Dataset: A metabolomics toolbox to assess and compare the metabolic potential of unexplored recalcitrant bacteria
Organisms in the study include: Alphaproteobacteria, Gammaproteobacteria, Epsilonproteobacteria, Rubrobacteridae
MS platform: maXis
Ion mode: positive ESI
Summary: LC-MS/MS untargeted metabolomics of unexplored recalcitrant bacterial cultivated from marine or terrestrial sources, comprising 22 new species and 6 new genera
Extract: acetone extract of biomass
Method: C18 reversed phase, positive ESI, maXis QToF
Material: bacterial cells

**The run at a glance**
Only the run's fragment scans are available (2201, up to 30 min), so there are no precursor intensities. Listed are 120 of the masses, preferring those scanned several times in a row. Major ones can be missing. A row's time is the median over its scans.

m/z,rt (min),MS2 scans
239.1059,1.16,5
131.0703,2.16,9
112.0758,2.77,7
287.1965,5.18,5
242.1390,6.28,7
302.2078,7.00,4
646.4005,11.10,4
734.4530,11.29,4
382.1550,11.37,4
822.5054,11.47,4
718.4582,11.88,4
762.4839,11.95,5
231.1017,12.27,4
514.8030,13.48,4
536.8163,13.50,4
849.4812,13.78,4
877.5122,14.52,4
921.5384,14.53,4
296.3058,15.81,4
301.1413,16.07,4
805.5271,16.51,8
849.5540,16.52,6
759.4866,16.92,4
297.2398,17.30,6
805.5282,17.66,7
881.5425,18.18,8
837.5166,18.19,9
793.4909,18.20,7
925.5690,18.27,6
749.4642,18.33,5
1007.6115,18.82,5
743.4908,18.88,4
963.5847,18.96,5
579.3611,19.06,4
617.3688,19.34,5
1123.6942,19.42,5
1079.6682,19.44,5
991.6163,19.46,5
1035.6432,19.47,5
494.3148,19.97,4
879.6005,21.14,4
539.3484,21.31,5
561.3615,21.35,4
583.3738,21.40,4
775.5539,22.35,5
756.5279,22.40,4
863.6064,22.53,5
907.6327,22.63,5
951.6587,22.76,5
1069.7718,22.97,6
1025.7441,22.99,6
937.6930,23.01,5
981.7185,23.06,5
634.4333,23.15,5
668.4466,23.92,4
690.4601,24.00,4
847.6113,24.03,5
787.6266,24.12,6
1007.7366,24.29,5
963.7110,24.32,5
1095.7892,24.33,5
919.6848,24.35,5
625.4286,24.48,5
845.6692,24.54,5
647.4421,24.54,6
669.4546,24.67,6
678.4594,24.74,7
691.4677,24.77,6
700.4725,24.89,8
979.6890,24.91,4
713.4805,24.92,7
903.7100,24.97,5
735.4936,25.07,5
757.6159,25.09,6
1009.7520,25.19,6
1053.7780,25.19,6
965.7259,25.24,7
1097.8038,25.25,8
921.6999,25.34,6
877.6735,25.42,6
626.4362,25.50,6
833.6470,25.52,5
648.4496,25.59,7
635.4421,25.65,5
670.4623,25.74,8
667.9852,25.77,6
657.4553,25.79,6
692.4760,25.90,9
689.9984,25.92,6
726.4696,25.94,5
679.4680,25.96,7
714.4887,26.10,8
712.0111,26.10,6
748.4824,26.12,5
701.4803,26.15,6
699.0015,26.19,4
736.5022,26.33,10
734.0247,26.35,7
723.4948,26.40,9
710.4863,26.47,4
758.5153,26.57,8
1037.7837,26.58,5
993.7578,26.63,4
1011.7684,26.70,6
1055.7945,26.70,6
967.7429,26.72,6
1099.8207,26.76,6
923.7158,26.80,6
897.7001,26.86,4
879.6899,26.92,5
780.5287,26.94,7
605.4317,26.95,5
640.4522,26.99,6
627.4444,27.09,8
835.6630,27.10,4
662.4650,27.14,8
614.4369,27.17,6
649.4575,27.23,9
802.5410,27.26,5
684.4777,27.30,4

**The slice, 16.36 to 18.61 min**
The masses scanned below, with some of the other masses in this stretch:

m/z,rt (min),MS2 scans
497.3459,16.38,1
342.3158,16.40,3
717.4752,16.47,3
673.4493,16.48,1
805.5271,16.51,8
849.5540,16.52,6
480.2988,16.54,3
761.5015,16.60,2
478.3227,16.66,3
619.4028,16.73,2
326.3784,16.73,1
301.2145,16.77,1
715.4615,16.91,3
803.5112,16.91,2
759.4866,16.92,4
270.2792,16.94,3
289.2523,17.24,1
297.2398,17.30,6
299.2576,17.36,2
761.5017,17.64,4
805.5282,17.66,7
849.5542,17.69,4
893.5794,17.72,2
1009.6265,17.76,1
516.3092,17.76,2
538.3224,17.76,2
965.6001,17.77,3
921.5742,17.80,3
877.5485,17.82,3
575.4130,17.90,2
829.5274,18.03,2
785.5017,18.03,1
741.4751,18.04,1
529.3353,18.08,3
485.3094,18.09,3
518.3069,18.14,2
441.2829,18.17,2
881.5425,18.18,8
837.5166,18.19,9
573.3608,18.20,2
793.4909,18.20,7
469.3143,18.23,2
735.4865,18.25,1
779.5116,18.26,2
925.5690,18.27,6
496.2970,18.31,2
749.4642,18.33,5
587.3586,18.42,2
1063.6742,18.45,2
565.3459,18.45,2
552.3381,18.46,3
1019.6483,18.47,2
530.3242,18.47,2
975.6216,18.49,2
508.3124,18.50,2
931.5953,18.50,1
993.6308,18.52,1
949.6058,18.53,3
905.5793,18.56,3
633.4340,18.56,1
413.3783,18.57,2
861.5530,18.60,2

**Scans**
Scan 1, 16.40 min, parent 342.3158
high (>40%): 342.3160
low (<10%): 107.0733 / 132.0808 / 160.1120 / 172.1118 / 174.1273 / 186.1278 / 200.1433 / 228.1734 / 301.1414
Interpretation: Best ion formula, uncertain: C24H40N+. (p = 0.76).
Annotated peaks: 342.3160 C24H40N+ precursor | 200.1433 C14H18N+ | 186.1278 C13H16N+ | 174.1273 C12H16N+ | 172.1118 C12H14N+ | 160.1120 C11H14N+ | 132.0808 C9H10N+ | 107.0733 C7H9N+•

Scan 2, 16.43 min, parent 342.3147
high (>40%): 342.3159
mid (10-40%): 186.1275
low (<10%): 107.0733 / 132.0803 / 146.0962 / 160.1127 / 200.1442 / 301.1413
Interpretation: Best ion formula, uncertain: C24H40N+. (p = 0.76).
Annotated peaks: 342.3159 C24H40N+ precursor | 200.1442 C14H18N+ | 186.1275 C13H16N+ | 160.1127 C11H14N+ | 146.0962 C10H12N+ | 132.0803 C9H10N+ | 107.0733 C7H9N+•

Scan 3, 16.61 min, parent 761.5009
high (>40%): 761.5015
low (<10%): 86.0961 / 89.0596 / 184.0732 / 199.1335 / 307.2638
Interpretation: Small ions: 89.0596 C4H9O2+, 86.0961 C5H12N+.

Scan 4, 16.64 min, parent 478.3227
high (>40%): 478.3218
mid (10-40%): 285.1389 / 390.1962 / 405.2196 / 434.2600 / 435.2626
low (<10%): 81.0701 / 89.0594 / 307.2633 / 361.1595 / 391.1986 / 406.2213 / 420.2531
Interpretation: Best ion formula, uncertain: C33H40N3+.

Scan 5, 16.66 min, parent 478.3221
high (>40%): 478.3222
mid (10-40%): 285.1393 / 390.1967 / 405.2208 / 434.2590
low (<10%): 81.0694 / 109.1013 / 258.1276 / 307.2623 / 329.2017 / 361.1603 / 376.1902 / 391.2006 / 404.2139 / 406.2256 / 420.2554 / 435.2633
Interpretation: Best ion formula, uncertain: C33H40N3+.

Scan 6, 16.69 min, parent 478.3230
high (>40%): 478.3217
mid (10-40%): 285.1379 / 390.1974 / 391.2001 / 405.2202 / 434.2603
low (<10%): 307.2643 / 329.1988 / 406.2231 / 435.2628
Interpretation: Tentatively CCN=C1C=CC(=C(c2ccc(N(CC)CC)cc2)c2ccc(N(CC)CC)cc2)c2ccccc21 (C33H39N3, [M+H]+).

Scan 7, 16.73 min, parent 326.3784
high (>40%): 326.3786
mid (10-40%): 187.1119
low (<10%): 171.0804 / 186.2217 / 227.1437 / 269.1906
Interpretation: Best ion formula, uncertain: C22H48N+.

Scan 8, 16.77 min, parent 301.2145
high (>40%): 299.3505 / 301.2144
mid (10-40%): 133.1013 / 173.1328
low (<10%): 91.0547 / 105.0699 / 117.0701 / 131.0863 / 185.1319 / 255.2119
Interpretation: Small ions: 133.1013 C10H13+, 117.0701 C9H9+, 105.0699 C8H9+, 91.0547 C7H7+.

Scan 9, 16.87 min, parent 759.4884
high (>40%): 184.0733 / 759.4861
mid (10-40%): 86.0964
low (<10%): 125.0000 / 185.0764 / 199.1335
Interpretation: Small ions: 86.0964 C5H12N+. Formula candidates: C43H72N2O5PS+, score 0.10.

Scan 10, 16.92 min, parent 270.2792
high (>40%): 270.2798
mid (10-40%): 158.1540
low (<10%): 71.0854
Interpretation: The ion is C17H36NO+. (p = 0.99).
Annotated peaks: 270.2798 C17H36NO+ precursor | 158.1540 C9H20NO+ | 71.0854 C5H11+

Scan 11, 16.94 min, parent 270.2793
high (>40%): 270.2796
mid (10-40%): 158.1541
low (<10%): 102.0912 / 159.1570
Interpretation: Ion C17H36NO+, likely [M+H]+ of C17H35NO; structure open. (p = 0.98).
Candidates for C17H35NO [M+H]+, with the chance of each: N-octylnonanamide, CCCCCCCCNC(=O)CCCCCCCC, p=14% | N-(2-ethylhexyl)-3,5,5-trimethylhexanamide, CCCCC(CC)CNC(=O)CC(C)CC(C)(C)C, p=9% | 7-methyl-N-octyloctanamide, CCCCCCCCNC(=O)CCCCCC(C)C, p=6% | something else, p=71%
Annotated peaks: 270.2796 C17H36NO+ precursor | 158.1541 C9H20NO+ | 102.0912 C5H12NO+

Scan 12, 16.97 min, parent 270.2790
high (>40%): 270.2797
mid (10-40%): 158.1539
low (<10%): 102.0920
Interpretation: Ion C17H36NO+, likely [M+H]+ of C17H35NO; structure open. (p = 0.98).
Candidates for C17H35NO [M+H]+, with the chance of each: N-octylnonanamide, CCCCCCCCNC(=O)CCCCCCCC, p=14% | N-(2-ethylhexyl)-3,5,5-trimethylhexanamide, CCCCC(CC)CNC(=O)CC(C)CC(C)(C)C, p=9% | 7-methyl-N-octyloctanamide, CCCCCCCCNC(=O)CCCCCC(C)C, p=6% | something else, p=71%
Annotated peaks: 270.2797 C17H36NO+ precursor | 158.1539 C9H20NO+ | 102.0920 C5H12NO+

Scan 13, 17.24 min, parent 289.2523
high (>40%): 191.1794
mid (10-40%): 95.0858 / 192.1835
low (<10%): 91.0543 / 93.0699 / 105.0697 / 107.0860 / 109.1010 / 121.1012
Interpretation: The ion is C20H33O+. (p = 1.00).
Annotated peaks: 191.1794 C14H23+ (loss of C6H10O) | 121.1012 C9H13+ | 109.1010 C8H13+ | 107.0860 C8H11+ | 105.0697 C8H9+ | 95.0858 C7H11+ | 93.0699 C7H9+ | 91.0543 C7H7+

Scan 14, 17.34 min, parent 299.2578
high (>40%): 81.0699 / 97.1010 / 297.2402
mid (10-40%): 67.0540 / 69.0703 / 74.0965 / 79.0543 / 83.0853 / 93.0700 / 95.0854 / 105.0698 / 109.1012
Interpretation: Ion C18H35O3+, likely [M+H]+ of C18H34O3; structure open. (p = 0.76).
Annotated peaks: 109.1012 C8H13+ | 105.0698 C8H9+ | 97.1010 C7H13+ | 95.0854 C7H11+ | 93.0700 C7H9+ | 83.0853 C6H11+ | 81.0699 C6H9+ | 79.0543 C6H7+ | 69.0703 C5H9+ | 67.0540 C5H7+

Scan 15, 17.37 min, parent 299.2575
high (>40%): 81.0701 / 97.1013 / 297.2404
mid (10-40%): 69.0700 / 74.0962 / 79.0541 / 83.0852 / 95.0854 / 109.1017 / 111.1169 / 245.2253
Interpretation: Ion C18H35O3+, likely [M+H]+ of C18H34O3; structure open. (p = 0.76).
Annotated peaks: 111.1169 C8H15+ | 109.1017 C8H13+ | 97.1013 C7H13+ | 95.0854 C7H11+ | 83.0852 C6H11+ | 81.0701 C6H9+ | 79.0541 C6H7+ | 69.0700 C5H9+

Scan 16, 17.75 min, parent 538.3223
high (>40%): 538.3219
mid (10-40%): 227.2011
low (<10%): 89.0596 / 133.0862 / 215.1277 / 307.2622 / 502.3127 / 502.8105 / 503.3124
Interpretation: Small ions: 133.0862 C6H13O3+, 89.0596 C4H9O2+.

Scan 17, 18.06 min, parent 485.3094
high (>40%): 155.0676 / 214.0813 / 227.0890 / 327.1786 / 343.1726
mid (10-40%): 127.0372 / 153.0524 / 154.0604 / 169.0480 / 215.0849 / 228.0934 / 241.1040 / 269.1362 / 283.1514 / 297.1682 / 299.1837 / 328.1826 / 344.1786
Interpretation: Formula candidates: C24H46NaO8+, score 0.12.

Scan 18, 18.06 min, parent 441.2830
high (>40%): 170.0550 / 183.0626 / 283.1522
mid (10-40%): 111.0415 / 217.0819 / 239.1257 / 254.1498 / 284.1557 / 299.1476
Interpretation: Formula candidates: C22H42NaO7+, score 0.16.

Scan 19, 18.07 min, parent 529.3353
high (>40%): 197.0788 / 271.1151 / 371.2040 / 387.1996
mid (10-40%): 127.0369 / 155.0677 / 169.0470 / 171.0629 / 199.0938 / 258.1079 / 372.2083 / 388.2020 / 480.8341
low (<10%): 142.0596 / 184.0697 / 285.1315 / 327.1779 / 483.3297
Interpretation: Ion C26H50NaO9+, likely [M+Na]+ of C26H50O9; structure open. (p = 0.77).
Candidates for C26H50O9 [M+Na]+, with the chance of each: CCCCCCCCC1OOC(CCCCCCCC(=O)OCCOCCOCCOCCO)O1 (in silico), p=12% | something else, p=88%
Annotated peaks: 483.3297 C25H48NaO7+ (loss of CH2O2) | 387.1996 C17H32NaO8+ | 371.2040 C17H32NaO7+ | 327.1779 C15H28NaO6+ | 285.1315 C12H22NaO6+ | 271.1151 C11H20NaO6+ | 199.0938 C8H16NaO4+ | 197.0788 C8H14NaO4+ | 171.0629 C6H12NaO4+ | 169.0470 C6H10NaO4+ | 155.0677 C6H12NaO3+ | 127.0369 C4H8NaO3+

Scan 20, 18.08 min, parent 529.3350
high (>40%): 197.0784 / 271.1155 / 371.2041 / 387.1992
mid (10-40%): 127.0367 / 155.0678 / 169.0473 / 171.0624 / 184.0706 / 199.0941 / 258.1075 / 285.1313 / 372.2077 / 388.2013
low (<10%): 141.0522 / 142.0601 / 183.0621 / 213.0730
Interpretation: Ion C26H50NaO9+, likely [M+Na]+ of C26H50O9; structure open. (p = 0.77).
Candidates for C26H50O9 [M+Na]+, with the chance of each: CCCCCCCCC1OOC(CCCCCCCC(=O)OCCOCCOCCOCCO)O1 (in silico), p=12% | something else, p=88%
Annotated peaks: 387.1992 C17H32NaO8+ | 371.2041 C17H32NaO7+ | 285.1313 C12H22NaO6+ | 271.1155 C11H20NaO6+ | 213.0730 C8H14NaO5+ | 199.0941 C8H16NaO4+ | 197.0784 C8H14NaO4+ | 183.0621 C7H12NaO4+ | 171.0624 C6H12NaO4+ | 169.0473 C6H10NaO4+ | 155.0678 C6H12NaO3+ | 141.0522 C5H10NaO3+ | 127.0367 C4H8NaO3+

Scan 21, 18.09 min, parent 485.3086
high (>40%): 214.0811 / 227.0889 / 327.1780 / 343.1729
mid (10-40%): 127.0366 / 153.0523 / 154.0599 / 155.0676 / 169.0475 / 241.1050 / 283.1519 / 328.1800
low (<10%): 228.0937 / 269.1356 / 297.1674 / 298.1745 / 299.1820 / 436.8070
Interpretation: Formula candidates: C24H46NaO8+, score 0.28.

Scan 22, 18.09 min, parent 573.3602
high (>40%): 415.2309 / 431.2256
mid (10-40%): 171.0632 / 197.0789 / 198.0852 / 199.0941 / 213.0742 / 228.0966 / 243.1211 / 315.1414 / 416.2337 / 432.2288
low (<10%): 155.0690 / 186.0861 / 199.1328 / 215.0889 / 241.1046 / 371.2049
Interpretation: Ion C28H54NaO10+, likely [M+Na]+ of C28H54O10; structure open. (p = 0.84).
Candidates for C28H54O10 [M+Na]+, with the chance of each: CCCCCCCCC1OOC(CCCCCCCC(=O)OCCOCCOCCOCCOCCO)O1 (in silico), p=22% | something else, p=78%
Annotated peaks: 431.2256 C19H36NaO9+ | 415.2309 C19H36NaO8+ | 371.2049 C17H32NaO7+ | 315.1414 C13H24NaO7+ | 243.1211 C10H20NaO5+ | 241.1046 C10H18NaO5+ | 215.0889 C8H16NaO5+ | 213.0742 C8H14NaO5+ | 199.1328 C11H19O3+ | 199.0941 C8H16NaO4+ | 197.0789 C8H14NaO4+ | 171.0632 C6H12NaO4+

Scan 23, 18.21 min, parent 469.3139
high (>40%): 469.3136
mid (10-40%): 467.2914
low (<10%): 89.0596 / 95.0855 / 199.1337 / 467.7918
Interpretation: Small ions: 95.0855 C7H11+, 89.0596 C4H9O2+.

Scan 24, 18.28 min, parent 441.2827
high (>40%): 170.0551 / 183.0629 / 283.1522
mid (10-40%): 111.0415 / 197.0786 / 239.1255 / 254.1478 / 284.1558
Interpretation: Formula candidates: C22H42NaO7+, score 0.42.

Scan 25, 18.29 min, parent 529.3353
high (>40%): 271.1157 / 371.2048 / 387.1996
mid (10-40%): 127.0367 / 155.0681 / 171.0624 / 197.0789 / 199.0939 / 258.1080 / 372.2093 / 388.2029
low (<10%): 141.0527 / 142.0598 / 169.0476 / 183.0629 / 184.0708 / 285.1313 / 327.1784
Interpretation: Ion C26H50NaO9+, likely [M+Na]+ of C26H50O9; structure open. (p = 0.77).
Candidates for C26H50O9 [M+Na]+, with the chance of each: CCCCCCCCC1OOC(CCCCCCCC(=O)OCCOCCOCCOCCO)O1 (in silico), p=12% | something else, p=88%
Annotated peaks: 387.1996 C17H32NaO8+ | 371.2048 C17H32NaO7+ | 327.1784 C15H28NaO6+ | 285.1313 C12H22NaO6+ | 271.1157 C11H20NaO6+ | 199.0939 C8H16NaO4+ | 197.0789 C8H14NaO4+ | 183.0629 C7H12NaO4+ | 171.0624 C6H12NaO4+ | 169.0476 C6H10NaO4+ | 155.0681 C6H12NaO3+ | 141.0527 C5H10NaO3+ | 127.0367 C4H8NaO3+

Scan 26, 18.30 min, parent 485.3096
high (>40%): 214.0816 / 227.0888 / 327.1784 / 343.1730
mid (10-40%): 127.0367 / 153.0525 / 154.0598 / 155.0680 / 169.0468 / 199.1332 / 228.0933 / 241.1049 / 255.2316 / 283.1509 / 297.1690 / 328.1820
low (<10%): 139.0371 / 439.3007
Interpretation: Formula candidates: C24H46NaO8+, score 0.10.

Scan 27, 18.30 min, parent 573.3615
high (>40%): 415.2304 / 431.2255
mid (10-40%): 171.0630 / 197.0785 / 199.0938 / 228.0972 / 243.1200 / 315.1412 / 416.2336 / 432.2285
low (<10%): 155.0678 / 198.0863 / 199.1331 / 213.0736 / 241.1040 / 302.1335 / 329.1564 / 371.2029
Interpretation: Ion C28H54NaO10+, likely [M+Na]+ of C28H54O10; structure open. (p = 0.85).
Candidates for C28H54O10 [M+Na]+, with the chance of each: CCCCCCCCC1OOC(CCCCCCCC(=O)OCCOCCOCCOCCOCCO)O1 (in silico), p=22% | something else, p=78%
Annotated peaks: 431.2255 C19H36NaO9+ | 415.2304 C19H36NaO8+ | 371.2029 C17H32NaO7+ | 329.1564 C14H26NaO7+ | 315.1412 C13H24NaO7+ | 243.1200 C10H20NaO5+ | 241.1040 C10H18NaO5+ | 213.0736 C8H14NaO5+ | 199.1331 C11H19O3+ | 199.0938 C8H16NaO4+ | 197.0785 C8H14NaO4+ | 171.0630 C6H12NaO4+ | 155.0678 C6H12NaO3+

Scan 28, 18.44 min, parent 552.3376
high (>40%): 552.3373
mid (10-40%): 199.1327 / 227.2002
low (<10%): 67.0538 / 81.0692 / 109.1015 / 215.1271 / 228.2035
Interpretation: Formula candidates: C26H50NO11+, score 0.73. If C26H50NO11+: assigned product ions: 227.2002 C14H27O2+, 215.1271 C11H19O4+, 199.1327 C11H19O3+, 109.1015 C8H13+, 81.0692 C6H9+, 67.0538 C5H7+.

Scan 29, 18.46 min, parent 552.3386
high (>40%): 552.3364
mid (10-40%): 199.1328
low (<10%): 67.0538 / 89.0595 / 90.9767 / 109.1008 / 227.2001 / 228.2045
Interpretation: Formula candidates: C26H50NO11+, score 0.71. If C26H50NO11+: fragment formulas: 227.2001 C14H27O2+, 199.1328 C11H19O3+, 109.1008 C8H13+, 89.0595 C4H9O2+, 67.0538 C5H7+.

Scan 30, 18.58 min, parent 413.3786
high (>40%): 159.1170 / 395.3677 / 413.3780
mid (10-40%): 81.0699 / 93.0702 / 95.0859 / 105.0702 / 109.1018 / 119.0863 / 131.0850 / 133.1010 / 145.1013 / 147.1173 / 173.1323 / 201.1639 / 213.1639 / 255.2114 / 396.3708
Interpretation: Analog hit: 7alpha-Hydroxycholesterol | CC(C)CCCC(C)C1CCC2C3C(O)C=C4CC(O)CCC4(C)C3CCC12C | [M+H-H2O]+ | delta +28.0313 | +C2H4. That gives C29H49O+. Treat the relationship as a lead only.
Annotated peaks: 413.3780 C29H49O+ precursor | 395.3677 C29H47+ (loss of H2O) | 255.2114 C19H27+ | 213.1639 C16H21+ | 201.1639 C15H21+ | 173.1323 C13H17+ | 159.1170 C12H15+ | 147.1173 C11H15+ | 145.1013 C11H13+ | 133.1010 C10H13+ | 131.0850 C10H11+ | 119.0863 C9H11+ | 109.1018 C8H13+ | 105.0702 C8H9+ | 95.0859 C7H11+ | 93.0702 C7H9+ | 81.0699 C6H9+

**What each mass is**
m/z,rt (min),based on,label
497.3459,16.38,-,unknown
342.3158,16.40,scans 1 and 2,tentatively C24H40N+
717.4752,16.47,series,"likely a PEG-type polymer or detergent, in a series with steps of C2H4O"
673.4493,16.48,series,"likely a PEG-type polymer or detergent, in a series with steps of C2H4O"
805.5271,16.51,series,"likely a PEG-type polymer or detergent, in a series with steps of C2H4O"
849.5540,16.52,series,"likely a PEG-type polymer or detergent, in a series with steps of C2H4O"
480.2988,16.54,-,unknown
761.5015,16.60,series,"likely a PEG-type polymer or detergent, in a series with steps of C2H4O"
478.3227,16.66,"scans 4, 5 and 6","tentatively CCN=C1C=CC(=C(c2ccc(N(CC)CC)cc2)c2ccc(N(CC)CC)cc2)c2ccccc21, C33H39N3 [M+H]+, usually a lab contaminant"
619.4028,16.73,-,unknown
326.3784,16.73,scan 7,tentatively C22H48N+
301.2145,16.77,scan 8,unknown
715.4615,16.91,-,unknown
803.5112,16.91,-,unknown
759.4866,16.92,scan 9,unknown
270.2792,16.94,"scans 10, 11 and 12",probably C17H35NO [M+H]+
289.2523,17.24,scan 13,C20H33O+
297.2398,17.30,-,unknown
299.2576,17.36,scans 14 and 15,probably C18H34O3 [M+H]+
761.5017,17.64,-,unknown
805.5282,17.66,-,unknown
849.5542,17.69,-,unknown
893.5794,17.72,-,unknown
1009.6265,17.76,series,"likely a PEG-type polymer or detergent, in a series with steps of C2H4O"
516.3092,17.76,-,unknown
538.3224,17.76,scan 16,unknown
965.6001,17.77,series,"likely a PEG-type polymer or detergent, in a series with steps of C2H4O"
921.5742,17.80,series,"likely a PEG-type polymer or detergent, in a series with steps of C2H4O"
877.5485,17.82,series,"likely a PEG-type polymer or detergent, in a series with steps of C2H4O"
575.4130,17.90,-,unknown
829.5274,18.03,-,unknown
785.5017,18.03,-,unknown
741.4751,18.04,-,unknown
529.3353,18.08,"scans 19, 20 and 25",probably C26H50O9 [M+Na]+
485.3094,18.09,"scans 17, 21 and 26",unknown
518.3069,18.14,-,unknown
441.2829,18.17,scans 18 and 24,unknown
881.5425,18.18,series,"likely a PEG-type polymer or detergent, in a series with steps of C2H4O"
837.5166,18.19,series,"likely a PEG-type polymer or detergent, in a series with steps of C2H4O"
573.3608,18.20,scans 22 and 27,probably C28H54O10 [M+Na]+
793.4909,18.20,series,"likely a PEG-type polymer or detergent, in a series with steps of C2H4O"
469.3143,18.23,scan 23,unknown
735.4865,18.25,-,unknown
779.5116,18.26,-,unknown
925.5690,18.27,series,"likely a PEG-type polymer or detergent, in a series with steps of C2H4O"
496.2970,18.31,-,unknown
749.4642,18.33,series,"likely a PEG-type polymer or detergent, in a series with steps of C2H4O"
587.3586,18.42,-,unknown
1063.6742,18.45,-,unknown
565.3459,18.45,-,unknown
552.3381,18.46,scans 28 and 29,unknown
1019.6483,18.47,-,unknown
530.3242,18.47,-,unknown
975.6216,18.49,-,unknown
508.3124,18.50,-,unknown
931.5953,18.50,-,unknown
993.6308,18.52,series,"likely a PEG-type polymer or detergent, in a series with steps of C2H4O"
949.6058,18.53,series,"likely a PEG-type polymer or detergent, in a series with steps of C2H4O"
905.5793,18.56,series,"likely a PEG-type polymer or detergent, in a series with steps of C2H4O"
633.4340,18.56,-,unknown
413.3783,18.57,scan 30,C29H49O+
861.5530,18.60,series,"likely a PEG-type polymer or detergent, in a series with steps of C2H4O"